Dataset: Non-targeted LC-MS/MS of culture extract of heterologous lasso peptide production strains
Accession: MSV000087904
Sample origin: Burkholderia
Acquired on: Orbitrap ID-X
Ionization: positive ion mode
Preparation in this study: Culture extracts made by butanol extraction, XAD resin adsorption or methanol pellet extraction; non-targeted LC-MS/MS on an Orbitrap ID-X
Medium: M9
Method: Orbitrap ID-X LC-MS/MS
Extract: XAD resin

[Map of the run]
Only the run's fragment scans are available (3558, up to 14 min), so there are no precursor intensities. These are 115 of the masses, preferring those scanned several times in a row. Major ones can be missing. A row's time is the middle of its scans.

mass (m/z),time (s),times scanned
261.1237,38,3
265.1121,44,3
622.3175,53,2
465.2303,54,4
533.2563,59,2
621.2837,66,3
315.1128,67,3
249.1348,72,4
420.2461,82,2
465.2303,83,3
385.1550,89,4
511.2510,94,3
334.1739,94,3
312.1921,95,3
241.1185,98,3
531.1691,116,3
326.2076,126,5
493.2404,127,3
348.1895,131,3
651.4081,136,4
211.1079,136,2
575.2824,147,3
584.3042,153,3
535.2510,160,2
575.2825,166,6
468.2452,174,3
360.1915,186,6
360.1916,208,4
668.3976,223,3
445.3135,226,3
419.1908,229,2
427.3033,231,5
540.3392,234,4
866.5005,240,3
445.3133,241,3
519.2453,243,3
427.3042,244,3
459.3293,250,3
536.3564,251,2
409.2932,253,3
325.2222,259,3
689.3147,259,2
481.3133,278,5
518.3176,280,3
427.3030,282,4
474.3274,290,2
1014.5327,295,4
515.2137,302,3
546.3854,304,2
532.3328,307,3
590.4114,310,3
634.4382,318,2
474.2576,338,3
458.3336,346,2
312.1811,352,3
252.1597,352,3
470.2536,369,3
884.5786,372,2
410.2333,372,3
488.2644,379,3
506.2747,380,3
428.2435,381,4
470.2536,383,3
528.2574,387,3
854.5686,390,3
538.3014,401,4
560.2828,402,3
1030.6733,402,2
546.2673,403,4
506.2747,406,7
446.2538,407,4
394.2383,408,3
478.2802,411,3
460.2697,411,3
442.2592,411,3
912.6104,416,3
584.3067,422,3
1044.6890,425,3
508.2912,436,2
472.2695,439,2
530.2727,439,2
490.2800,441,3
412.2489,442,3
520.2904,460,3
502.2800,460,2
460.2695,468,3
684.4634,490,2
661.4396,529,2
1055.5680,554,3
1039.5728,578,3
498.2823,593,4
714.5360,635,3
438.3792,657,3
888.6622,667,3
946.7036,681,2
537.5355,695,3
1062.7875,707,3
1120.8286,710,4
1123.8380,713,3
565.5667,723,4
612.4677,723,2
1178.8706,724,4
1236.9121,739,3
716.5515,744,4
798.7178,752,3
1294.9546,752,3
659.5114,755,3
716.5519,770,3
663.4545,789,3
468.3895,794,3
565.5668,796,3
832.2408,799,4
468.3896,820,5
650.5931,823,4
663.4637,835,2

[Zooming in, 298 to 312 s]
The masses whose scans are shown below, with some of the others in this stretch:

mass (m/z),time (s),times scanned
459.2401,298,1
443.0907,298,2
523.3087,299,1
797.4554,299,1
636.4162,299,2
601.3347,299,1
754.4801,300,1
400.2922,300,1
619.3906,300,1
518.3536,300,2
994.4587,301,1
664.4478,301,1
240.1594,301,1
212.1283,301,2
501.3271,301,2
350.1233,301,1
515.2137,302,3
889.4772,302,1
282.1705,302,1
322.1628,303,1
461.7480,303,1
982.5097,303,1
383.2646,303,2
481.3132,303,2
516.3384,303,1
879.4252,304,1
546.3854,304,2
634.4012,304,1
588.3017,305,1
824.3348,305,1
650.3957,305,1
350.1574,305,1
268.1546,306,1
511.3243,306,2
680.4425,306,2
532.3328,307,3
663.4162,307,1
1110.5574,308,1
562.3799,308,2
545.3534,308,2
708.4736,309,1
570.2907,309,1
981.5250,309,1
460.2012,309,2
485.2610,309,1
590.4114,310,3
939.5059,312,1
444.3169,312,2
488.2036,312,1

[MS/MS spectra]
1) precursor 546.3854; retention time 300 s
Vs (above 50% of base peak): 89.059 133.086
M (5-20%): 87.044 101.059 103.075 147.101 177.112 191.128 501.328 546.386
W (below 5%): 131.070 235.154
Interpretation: Likely formula C25H52O11 ([M+NH4]+, ion C25H56NO11+). Class: Organooxygen compounds.
Annotated peaks: m/z 87.044 C4H7O2+; m/z 89.059 C4H9O2+; m/z 101.059 C5H9O2+; m/z 103.075 C5H11O2+; m/z 147.101 C7H15O3+; m/z 177.112 C8H17O4+; m/z 191.128 C9H19O4+; m/z 501.328 C23H49O11+ loss of C2H7N; m/z 546.386 C25H56NO11+ (precursor)
Ranked candidates for C25H52O11 [M+NH4]+: CC(CO)OCC(C)OCC(C)OCC(C)OCC(C)OCCOCCOCCOCCOCCO (in silico): 11%; CC(O)COC(C)COC(C)COC(C)COC(C)COCCOCCOCCOCCOCCO (in silico): 5%; something else: 84%

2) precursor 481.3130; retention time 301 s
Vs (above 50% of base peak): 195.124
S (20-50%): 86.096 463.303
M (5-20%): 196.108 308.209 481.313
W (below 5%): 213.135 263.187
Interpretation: Likely formula C23H40N6O5 ([M+H]+, ion C23H41N6O5+). This ion alone may not settle the call.
Annotated peaks: m/z 86.096 C5H12N+; m/z 195.124 C9H15N4O+; m/z 196.108 C9H14N3O2+; m/z 308.209 C15H26N5O2+ loss of C8H15NO3; m/z 463.303 C23H39N6O4+ loss of H2O; m/z 481.313 C23H41N6O5+ (precursor)

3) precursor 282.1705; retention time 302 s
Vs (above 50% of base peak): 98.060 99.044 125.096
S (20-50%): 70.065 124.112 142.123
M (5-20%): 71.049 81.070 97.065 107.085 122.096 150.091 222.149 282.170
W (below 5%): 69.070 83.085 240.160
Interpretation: Ion formula C15H24NO4+; adduct and structure open.
Annotated peaks: m/z 70.065 C4H8N+; m/z 71.049 C4H7O+; m/z 81.070 C6H9+; m/z 97.065 C6H9O+ loss of C9H15NO3; m/z 98.060 C5H8NO+ loss of C10H16O3; m/z 99.044 C5H7O2+ loss of C10H17NO2; m/z 107.085 C8H11+ loss of C7H13NO4; m/z 122.096 C8H12N+ loss of C7H12O4; m/z 124.112 C8H14N+ loss of C7H10O4; m/z 125.096 C8H13O+ loss of C7H11NO3; m/z 142.123 C8H16NO+ loss of C7H8O3; m/z 150.091 C9H12NO+ loss of C6H12O3; m/z 222.149 C13H20NO2+ loss of C2H4O2; m/z 282.170 C15H24NO4+ (precursor)

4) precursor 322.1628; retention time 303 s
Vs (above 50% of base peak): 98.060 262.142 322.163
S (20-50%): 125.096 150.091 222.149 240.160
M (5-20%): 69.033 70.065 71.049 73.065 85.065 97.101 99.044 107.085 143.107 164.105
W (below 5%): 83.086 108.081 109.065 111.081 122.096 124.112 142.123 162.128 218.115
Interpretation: Ion formula C15H25NNaO5+; adduct and structure open. This ion alone may not settle the call.
Annotated peaks: m/z 69.033 C4H5O+; m/z 70.065 C4H8N+; m/z 71.049 C4H7O+; m/z 73.065 C4H9O+; m/z 83.086 C6H11+; m/z 85.065 C5H9O+; m/z 97.101 C7H13+; m/z 98.060 C5H8NO+; m/z 99.044 C5H7O2+; m/z 107.085 C8H11+; m/z 108.081 C7H10N+; m/z 111.081 C7H11O+; m/z 122.096 C8H12N+; m/z 124.112 C8H14N+ loss of C7H11NaO5; m/z 125.096 C8H13O+ loss of C7H12NNaO4; m/z 143.107 C8H15O2+ loss of C7H10NNaO3; m/z 150.091 C9H12NO+ loss of C6H13NaO4; m/z 164.105 C8H15NNaO+ loss of C7H10O4; m/z 218.115 C11H17NNaO2+ loss of C4H8O3; m/z 222.149 C13H20NO2+ loss of C2H5NaO3; m/z 240.160 C13H22NO3+ loss of C2H3NaO2; m/z 262.142 C13H21NNaO3+ loss of C2H4O2; m/z 322.163 C15H25NNaO5+ (precursor)

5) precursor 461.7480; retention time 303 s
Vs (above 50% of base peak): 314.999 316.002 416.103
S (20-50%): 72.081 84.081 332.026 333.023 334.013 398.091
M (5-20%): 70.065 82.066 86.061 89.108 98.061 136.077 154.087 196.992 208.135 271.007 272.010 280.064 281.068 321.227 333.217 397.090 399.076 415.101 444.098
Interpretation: By mass alone: 89.108 C4H13N2+, 72.081 C4H10N+, 70.065 C4H8N+.

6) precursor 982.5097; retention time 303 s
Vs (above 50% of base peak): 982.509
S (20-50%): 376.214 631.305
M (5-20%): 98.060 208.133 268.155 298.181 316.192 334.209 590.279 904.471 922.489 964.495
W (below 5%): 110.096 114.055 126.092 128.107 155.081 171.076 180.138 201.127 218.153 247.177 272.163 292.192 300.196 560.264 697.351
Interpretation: Precursor loses H2O to 964.495. By mass alone: 171.076 C7H11N2O3+, 155.081 C7H11N2O2+, 128.107 C7H14NO+, 126.092 C7H12NO+, 114.055 C5H8NO2+, 110.096 C7H12N+, 98.060 C5H8NO+.

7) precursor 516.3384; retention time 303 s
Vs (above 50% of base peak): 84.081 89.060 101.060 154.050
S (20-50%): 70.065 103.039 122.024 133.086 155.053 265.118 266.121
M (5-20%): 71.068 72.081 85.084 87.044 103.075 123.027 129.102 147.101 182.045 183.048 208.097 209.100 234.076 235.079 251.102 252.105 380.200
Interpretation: By mass alone: 154.050 C7H8NO3+, 147.101 C7H15O3+, 129.102 C6H13N2O+, 103.075 C5H11O2+, 103.039 C4H7O3+, 101.060 C5H9O2+, 89.060 C4H9O2+, 87.044 C4H7O2+, 84.081 C5H10N+, 72.081 C4H10N+, 70.065 C4H8N+.

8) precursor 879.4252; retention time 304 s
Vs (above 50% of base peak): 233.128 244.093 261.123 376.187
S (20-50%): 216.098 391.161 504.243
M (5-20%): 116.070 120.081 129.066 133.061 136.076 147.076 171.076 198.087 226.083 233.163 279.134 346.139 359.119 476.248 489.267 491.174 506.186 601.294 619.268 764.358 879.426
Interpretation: Likely formula C43H58N8O12 ([M+H]+, ion C43H59N8O12+).
Annotated peaks: m/z 116.070 C5H10NO2+; m/z 120.081 C8H10N+; m/z 129.066 C5H9N2O2+; m/z 133.061 C4H9N2O3+; m/z 136.076 C8H10NO+; m/z 147.076 C5H11N2O3+; m/z 171.076 C7H11N2O3+; m/z 198.087 C8H12N3O3+; m/z 216.098 C8H14N3O4+; m/z 233.128 C13H17N2O2+; m/z 244.093 C9H14N3O5+; m/z 261.123 C14H17N2O3+; m/z 279.134 C14H19N2O4+; m/z 346.139 C17H20N3O5+; m/z 476.248 C22H38NO10+; m/z 619.268 C23H39N8O12+; m/z 879.426 C43H59N8O12+ (precursor)

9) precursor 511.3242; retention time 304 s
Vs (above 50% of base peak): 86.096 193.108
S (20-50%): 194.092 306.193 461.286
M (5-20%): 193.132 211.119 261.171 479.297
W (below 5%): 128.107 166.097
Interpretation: Ion formula probably C24H43N6O6+. Class: Carboxylic acids and derivatives. This scan alone may not settle the call.
Annotated peaks: m/z 86.096 C5H12N+; m/z 128.107 C7H14NO+; m/z 166.097 C8H12N3O+; m/z 193.108 C9H13N4O+; m/z 194.092 C9H12N3O2+; m/z 211.119 C9H15N4O2+; m/z 261.171 C14H21N4O+; m/z 306.193 C15H24N5O2+; m/z 461.286 C23H37N6O4+; m/z 479.297 C23H39N6O5+ loss of CH4O

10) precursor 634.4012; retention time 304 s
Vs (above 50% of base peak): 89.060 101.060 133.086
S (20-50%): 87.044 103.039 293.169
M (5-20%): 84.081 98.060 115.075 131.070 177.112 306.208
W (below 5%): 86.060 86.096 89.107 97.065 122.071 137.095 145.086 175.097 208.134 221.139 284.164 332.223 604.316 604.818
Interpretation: Likely formula C28H56O14 ([M+NH4]+, ion C28H60NO14+).
Annotated peaks: m/z 87.044 C4H7O2+; m/z 89.060 C4H9O2+; m/z 101.060 C5H9O2+; m/z 103.039 C4H7O3+; m/z 115.075 C6H11O2+; m/z 131.070 C6H11O3+; m/z 175.097 C8H15O4+; m/z 177.112 C8H17O4+
Ranked candidates: CC(C)(C)OC(=O)COCCOCCOCCOCCOCCOCCOCCOCCOCCOCCOCCO as [M+NH4]+: 9%; NCCOCCOCCOCCOCCOCCOCCOCCOCCOCCOCCOCCOCCOCCO as [M+H]+: 5%; C=COCCOCCOCCOCCOCCOCCOCCOCCOCCOCCOCCOCCOCCO as [M+NH4]+ (in silico): 5%; something else: 81%

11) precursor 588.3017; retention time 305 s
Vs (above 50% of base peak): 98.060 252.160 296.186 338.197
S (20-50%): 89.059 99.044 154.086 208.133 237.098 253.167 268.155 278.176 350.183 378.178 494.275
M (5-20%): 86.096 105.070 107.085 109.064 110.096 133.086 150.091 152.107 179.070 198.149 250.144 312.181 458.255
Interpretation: Ion formula probably C28H46NO12+.
Annotated peaks: m/z 86.096 C5H12N+; m/z 89.059 C4H9O2+; m/z 98.060 C5H8NO+; m/z 99.044 C5H7O2+; m/z 105.070 C8H9+; m/z 107.085 C8H11+; m/z 109.064 C7H9O+; m/z 110.096 C7H12N+; m/z 150.091 C9H12NO+; m/z 152.107 C9H14NO+; m/z 154.086 C8H12NO2+; m/z 179.070 C10H11O3+; m/z 198.149 C11H20NO2+; m/z 208.133 C12H18NO2+; m/z 250.144 C14H20NO3+; m/z 252.160 C14H22NO3+; m/z 253.167 C14H23NO3+•; m/z 268.155 C14H22NO4+; m/z 278.176 C16H24NO3+; m/z 296.186 C16H26NO4+; m/z 338.197 C18H28NO5+; m/z 494.275 C26H40NO8+ loss of C2H6O4

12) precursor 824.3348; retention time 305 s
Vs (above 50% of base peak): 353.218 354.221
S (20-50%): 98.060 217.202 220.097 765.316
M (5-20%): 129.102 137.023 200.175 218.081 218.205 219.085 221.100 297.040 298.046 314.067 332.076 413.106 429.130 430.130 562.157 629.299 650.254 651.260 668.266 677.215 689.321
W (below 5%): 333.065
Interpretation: By mass alone: 129.102 C6H13N2O+, 98.060 C5H8NO+.

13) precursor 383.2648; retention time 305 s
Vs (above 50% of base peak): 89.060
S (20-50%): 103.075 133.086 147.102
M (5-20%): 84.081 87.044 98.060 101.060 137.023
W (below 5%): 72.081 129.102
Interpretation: Likely formula C18H38O8 ([M+H]+, ion C18H39O8+). Class: Organooxygen compounds.
Annotated peaks: m/z 87.044 C4H7O2+; m/z 89.060 C4H9O2+; m/z 101.060 C5H9O2+; m/z 103.075 C5H11O2+; m/z 137.023 C7H5O3+; m/z 147.102 C7H15O3+

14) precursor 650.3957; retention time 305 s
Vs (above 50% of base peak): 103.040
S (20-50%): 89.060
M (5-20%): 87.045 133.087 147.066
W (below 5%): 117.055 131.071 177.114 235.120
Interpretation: Likely formula C28H56O15 ([M+NH4]+, ion C28H60NO15+). Class: Carboxylic acids and derivatives.
Annotated peaks: m/z 87.045 C4H7O2+; m/z 89.060 C4H9O2+; m/z 103.040 C4H7O3+
Ranked candidates for C28H56O15 [M+NH4]+: CCOC(=O)COCCOCCOCCOCCOCCOCCOCCOCCOCCOCCOCCOCCO (in silico): 6%; COC(=O)CCOCCOCCOCCOCCOCCOCCOCCOCCOCCOCCOCCOCCO: 4%; something else: 90%

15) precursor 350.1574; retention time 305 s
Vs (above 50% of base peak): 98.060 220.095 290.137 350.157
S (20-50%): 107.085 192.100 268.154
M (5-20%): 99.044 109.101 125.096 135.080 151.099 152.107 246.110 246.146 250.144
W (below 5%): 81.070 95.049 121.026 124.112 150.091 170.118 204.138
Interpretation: Ion formula probably C16H25NNaO6+.
Annotated peaks: m/z 81.070 C6H9+; m/z 98.060 C5H8NO+; m/z 99.044 C5H7O2+; m/z 107.085 C8H11+; m/z 109.101 C8H13+; m/z 121.026 C5H6NaO2+; m/z 125.096 C8H13O+; m/z 135.080 C9H11O+; m/z 152.107 C9H14NO+ loss of C7H11NaO5; m/z 170.118 C9H16NO2+ loss of C7H9NaO4; m/z 192.100 C9H15NNaO2+ loss of C7H10O4; m/z 220.095 C10H15NNaO3+ loss of C6H10O3; m/z 246.110 C12H17NNaO3+ loss of C4H8O3; m/z 246.146 C13H21NNaO2+ loss of C3H4O4; m/z 250.144 C14H20NO3+ loss of C2H5NaO3; m/z 268.154 C14H22NO4+ loss of C2H3NaO2; m/z 290.137 C14H21NNaO4+ loss of C2H4O2; m/z 350.157 C16H25NNaO6+ (precursor)
Ranked candidates for C16H25NO6 [M+Na]+: CC(=O)OC(C)C=CC(=O)NC1CC(C)C(CC(=O)O)OC1C (in silico): 8%; CC(=O)OCC=C(C)C(=O)NC1OC(CC(=O)O)C(C)CC1C (in silico): 3%; something else: 89%

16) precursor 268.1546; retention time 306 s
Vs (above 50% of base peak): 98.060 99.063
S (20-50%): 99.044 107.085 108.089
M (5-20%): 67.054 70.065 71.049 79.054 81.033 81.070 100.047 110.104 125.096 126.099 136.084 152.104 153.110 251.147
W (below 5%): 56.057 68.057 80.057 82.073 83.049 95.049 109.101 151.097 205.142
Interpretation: Likely formula C14H21NO4 ([M+H]+, ion C14H22NO4+).
Annotated peaks: m/z 67.054 C5H7+; m/z 70.065 C4H8N+ loss of C10H14O4; m/z 71.049 C4H7O+ loss of C10H15NO3; m/z 79.054 C6H7+ loss of C8H15NO4; m/z 81.033 C5H5O+ loss of C9H17NO3; m/z 81.070 C6H9+ loss of C8H13NO4; m/z 95.049 C6H7O+ loss of C8H15NO3; m/z 98.060 C5H8NO+ loss of C9H14O3; m/z 99.044 C5H7O2+ loss of C9H15NO2; m/z 107.085 C8H11+ loss of C6H11NO4; m/z 109.101 C8H13+ loss of C6H9NO4; m/z 125.096 C8H13O+ loss of C6H9NO3; m/z 151.097 C6H15O4+ loss of C8H7N

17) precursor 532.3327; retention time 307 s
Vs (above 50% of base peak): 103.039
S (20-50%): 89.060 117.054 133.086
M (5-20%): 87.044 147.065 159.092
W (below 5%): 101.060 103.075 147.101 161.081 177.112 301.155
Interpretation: Likely formula C23H46O12 ([M+NH4]+, ion C23H50NO12+). Class: Carboxylic acids and derivatives.
Annotated peaks: m/z 87.044 C4H7O2+; m/z 89.060 C4H9O2+; m/z 103.039 C4H7O3+; m/z 103.075 C5H11O2+; m/z 117.054 C5H9O3+; m/z 147.065 C6H11O4+; m/z 161.081 C7H13O4+; m/z 177.112 C8H17O4+

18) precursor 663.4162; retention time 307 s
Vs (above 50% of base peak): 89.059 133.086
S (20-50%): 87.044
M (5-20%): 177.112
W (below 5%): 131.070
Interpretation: Ion formula probably C30H63O15+. Class: Organooxygen compounds.
Annotated peaks: m/z 87.044 C4H7O2+; m/z 89.059 C4H9O2+; m/z 131.070 C6H11O3+; m/z 177.112 C8H17O4+

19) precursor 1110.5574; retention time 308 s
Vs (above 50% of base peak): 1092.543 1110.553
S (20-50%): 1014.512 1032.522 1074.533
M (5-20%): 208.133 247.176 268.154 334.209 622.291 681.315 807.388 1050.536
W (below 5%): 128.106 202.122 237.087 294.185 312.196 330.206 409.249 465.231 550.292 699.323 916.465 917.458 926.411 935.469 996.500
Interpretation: Precursor loses H2O to 1092.543, 2 H2O to 1074.533, C2H4O2 to 1050.536.

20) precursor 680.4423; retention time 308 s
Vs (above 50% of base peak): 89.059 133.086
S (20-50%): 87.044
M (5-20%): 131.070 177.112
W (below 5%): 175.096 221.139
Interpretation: [M+NH4]+ of C30H62O15; a weak lead is OCCOCCOCCOCCOCCOCCOCCCCOCCOCCOCCOCCOCCOCCOCCO or something close to it. Class: Organooxygen compounds.
Annotated peaks: m/z 87.044 C4H7O2+; m/z 89.059 C4H9O2+; m/z 131.070 C6H11O3+; m/z 177.112 C8H17O4+

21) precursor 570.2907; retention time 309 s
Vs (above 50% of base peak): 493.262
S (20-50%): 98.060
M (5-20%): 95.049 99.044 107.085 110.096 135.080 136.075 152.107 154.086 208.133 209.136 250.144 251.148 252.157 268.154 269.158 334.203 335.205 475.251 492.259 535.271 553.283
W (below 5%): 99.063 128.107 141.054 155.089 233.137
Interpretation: Ion formula C28H44NO11+; adduct and structure open.

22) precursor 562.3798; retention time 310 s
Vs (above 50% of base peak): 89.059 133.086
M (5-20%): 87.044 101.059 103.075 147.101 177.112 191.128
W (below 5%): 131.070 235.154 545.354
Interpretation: Likely formula C25H52O12 ([M+NH4]+, ion C25H56NO12+). Class: Organooxygen compounds.
Annotated peaks: m/z 87.044 C4H7O2+; m/z 89.059 C4H9O2+; m/z 101.059 C5H9O2+; m/z 103.075 C5H11O2+; m/z 147.101 C7H15O3+; m/z 177.112 C8H17O4+; m/z 191.128 C9H19O4+
Ranked candidates for C25H52O12 [M+NH4]+: CC(C)OCCOCCOCCOCCOCCOCCOCCOCCOCCOCCOCCO: 6%; CCOCCOCCOCCOCCOCCOCCOCCOCCOCCOCCOCCOC: 5%; CC(COCCOCCOCCOCCOCCO)OCC(C)OCC(C)OCCOCCOCCO (in silico): 4%; something else: 85%

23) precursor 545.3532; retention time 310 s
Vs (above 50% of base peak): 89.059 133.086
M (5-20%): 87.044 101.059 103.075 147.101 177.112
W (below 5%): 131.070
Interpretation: Elutes with scan 22, and the two masses fit one molecule, C25H52O12, as [M+NH4]+ there and [M+H]+ here. That would make the ion C25H53O12+.
Annotated peaks: m/z 87.044 C4H7O2+; m/z 89.059 C4H9O2+; m/z 101.059 C5H9O2+; m/z 103.075 C5H11O2+; m/z 147.101 C7H15O3+; m/z 177.112 C8H17O4+

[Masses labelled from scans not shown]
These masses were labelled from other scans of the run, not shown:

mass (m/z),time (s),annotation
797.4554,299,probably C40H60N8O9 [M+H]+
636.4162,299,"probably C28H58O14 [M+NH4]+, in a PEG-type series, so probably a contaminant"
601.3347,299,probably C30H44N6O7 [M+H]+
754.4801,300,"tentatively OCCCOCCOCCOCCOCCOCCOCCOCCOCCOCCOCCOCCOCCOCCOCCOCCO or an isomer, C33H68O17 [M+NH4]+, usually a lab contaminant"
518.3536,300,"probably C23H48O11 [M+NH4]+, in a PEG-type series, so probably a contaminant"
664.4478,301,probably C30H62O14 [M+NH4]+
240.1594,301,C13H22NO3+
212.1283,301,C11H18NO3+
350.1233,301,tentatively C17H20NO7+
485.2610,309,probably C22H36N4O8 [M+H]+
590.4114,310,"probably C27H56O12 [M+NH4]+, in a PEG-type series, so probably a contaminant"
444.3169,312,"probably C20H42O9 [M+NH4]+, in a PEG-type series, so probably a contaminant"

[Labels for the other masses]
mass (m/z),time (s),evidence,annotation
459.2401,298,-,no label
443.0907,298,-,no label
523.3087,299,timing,"probably [M+Na]+ of the molecule that gives 518.3536 (C23H48O11), in a PEG-type series, so probably a contaminant"
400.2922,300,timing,"probably [M+NH4]+ of the molecule that gives 383.2646 (C18H38O8), in a PEG-type series, so probably a contaminant"
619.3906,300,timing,"probably [M+H]+ of the molecule that gives 636.4162 (C28H58O14), in a PEG-type series, so probably a contaminant"
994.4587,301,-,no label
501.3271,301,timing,"probably [M+H]+ of the molecule that gives 518.3536 (C23H48O11), in a PEG-type series, so probably a contaminant"
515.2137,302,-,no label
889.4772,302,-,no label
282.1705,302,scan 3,C15H24NO4+
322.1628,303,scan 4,probably C15H25NNaO5+
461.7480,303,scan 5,no label
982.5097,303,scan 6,no label
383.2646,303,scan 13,"probably C18H38O8 [M+H]+, in a PEG-type series, so probably a contaminant"
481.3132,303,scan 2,probably C23H40N6O5 [M+H]+
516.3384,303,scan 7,no label
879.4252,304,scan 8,probably C43H58N8O12 [M+H]+
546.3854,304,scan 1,"probably C25H52O11 [M+NH4]+, in a PEG-type series, so probably a contaminant"
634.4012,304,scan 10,probably C28H56O14 [M+NH4]+
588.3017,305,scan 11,tentatively C28H46NO12+
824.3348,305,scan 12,no label
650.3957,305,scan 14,"probably C28H56O15 [M+NH4]+, in a PEG-type series, so probably a contaminant"
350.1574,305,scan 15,tentatively C16H25NNaO6+
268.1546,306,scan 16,probably C14H21NO4 [M+H]+
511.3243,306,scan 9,tentatively C24H43N6O6+
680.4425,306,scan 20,"tentatively OCCOCCOCCOCCOCCOCCOCCCCOCCOCCOCCOCCOCCOCCOCCO or an isomer, C30H62O15 [M+NH4]+, usually a lab contaminant"
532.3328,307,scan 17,probably C23H46O12 [M+NH4]+
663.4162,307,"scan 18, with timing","probably [M+H]+ of the molecule that gives 680.4425 (C30H62O15), usually a lab contaminant"
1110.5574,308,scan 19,no label
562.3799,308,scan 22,"probably C25H52O12 [M+NH4]+, in a PEG-type series, so probably a contaminant"
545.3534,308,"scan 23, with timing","probably [M+H]+ of the molecule that gives 562.3799 (C25H52O12), in a PEG-type series, so probably a contaminant"
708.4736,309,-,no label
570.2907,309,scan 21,probably C28H44NO11+
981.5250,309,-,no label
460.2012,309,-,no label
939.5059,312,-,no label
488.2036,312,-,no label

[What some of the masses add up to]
- At 299 s, 2 masses probably come from one molecule, C28H58O14, in a PEG-type series, so probably a contaminant: 636.4162 [M+NH4]+ and 619.3906 [M+H]+.
- At 300 s, 3 masses probably come from one molecule, C23H48O11, in a PEG-type series, so probably a contaminant: 518.3536 [M+NH4]+, 501.3271 [M+H]+ and 523.3087 [M+Na]+.
- At 303 s, 2 masses probably come from one molecule, C18H38O8, in a PEG-type series, so probably a contaminant: 383.2646 [M+H]+ and 400.2922 [M+NH4]+.
- At 306 s, 2 masses probably come from one molecule, tentatively OCCOCCOCCOCCOCCOCCOCCCCOCCOCCOCCOCCOCCOCCOCCO or an isomer (C30H62O15), usually a lab contaminant: 680.4425 [M+NH4]+ and 663.4162 [M+H]+.
- At 308 s, 2 masses probably come from one molecule, C25H52O12, in a PEG-type series, so probably a contaminant: 562.3799 [M+NH4]+ and 545.3534 [M+H]+.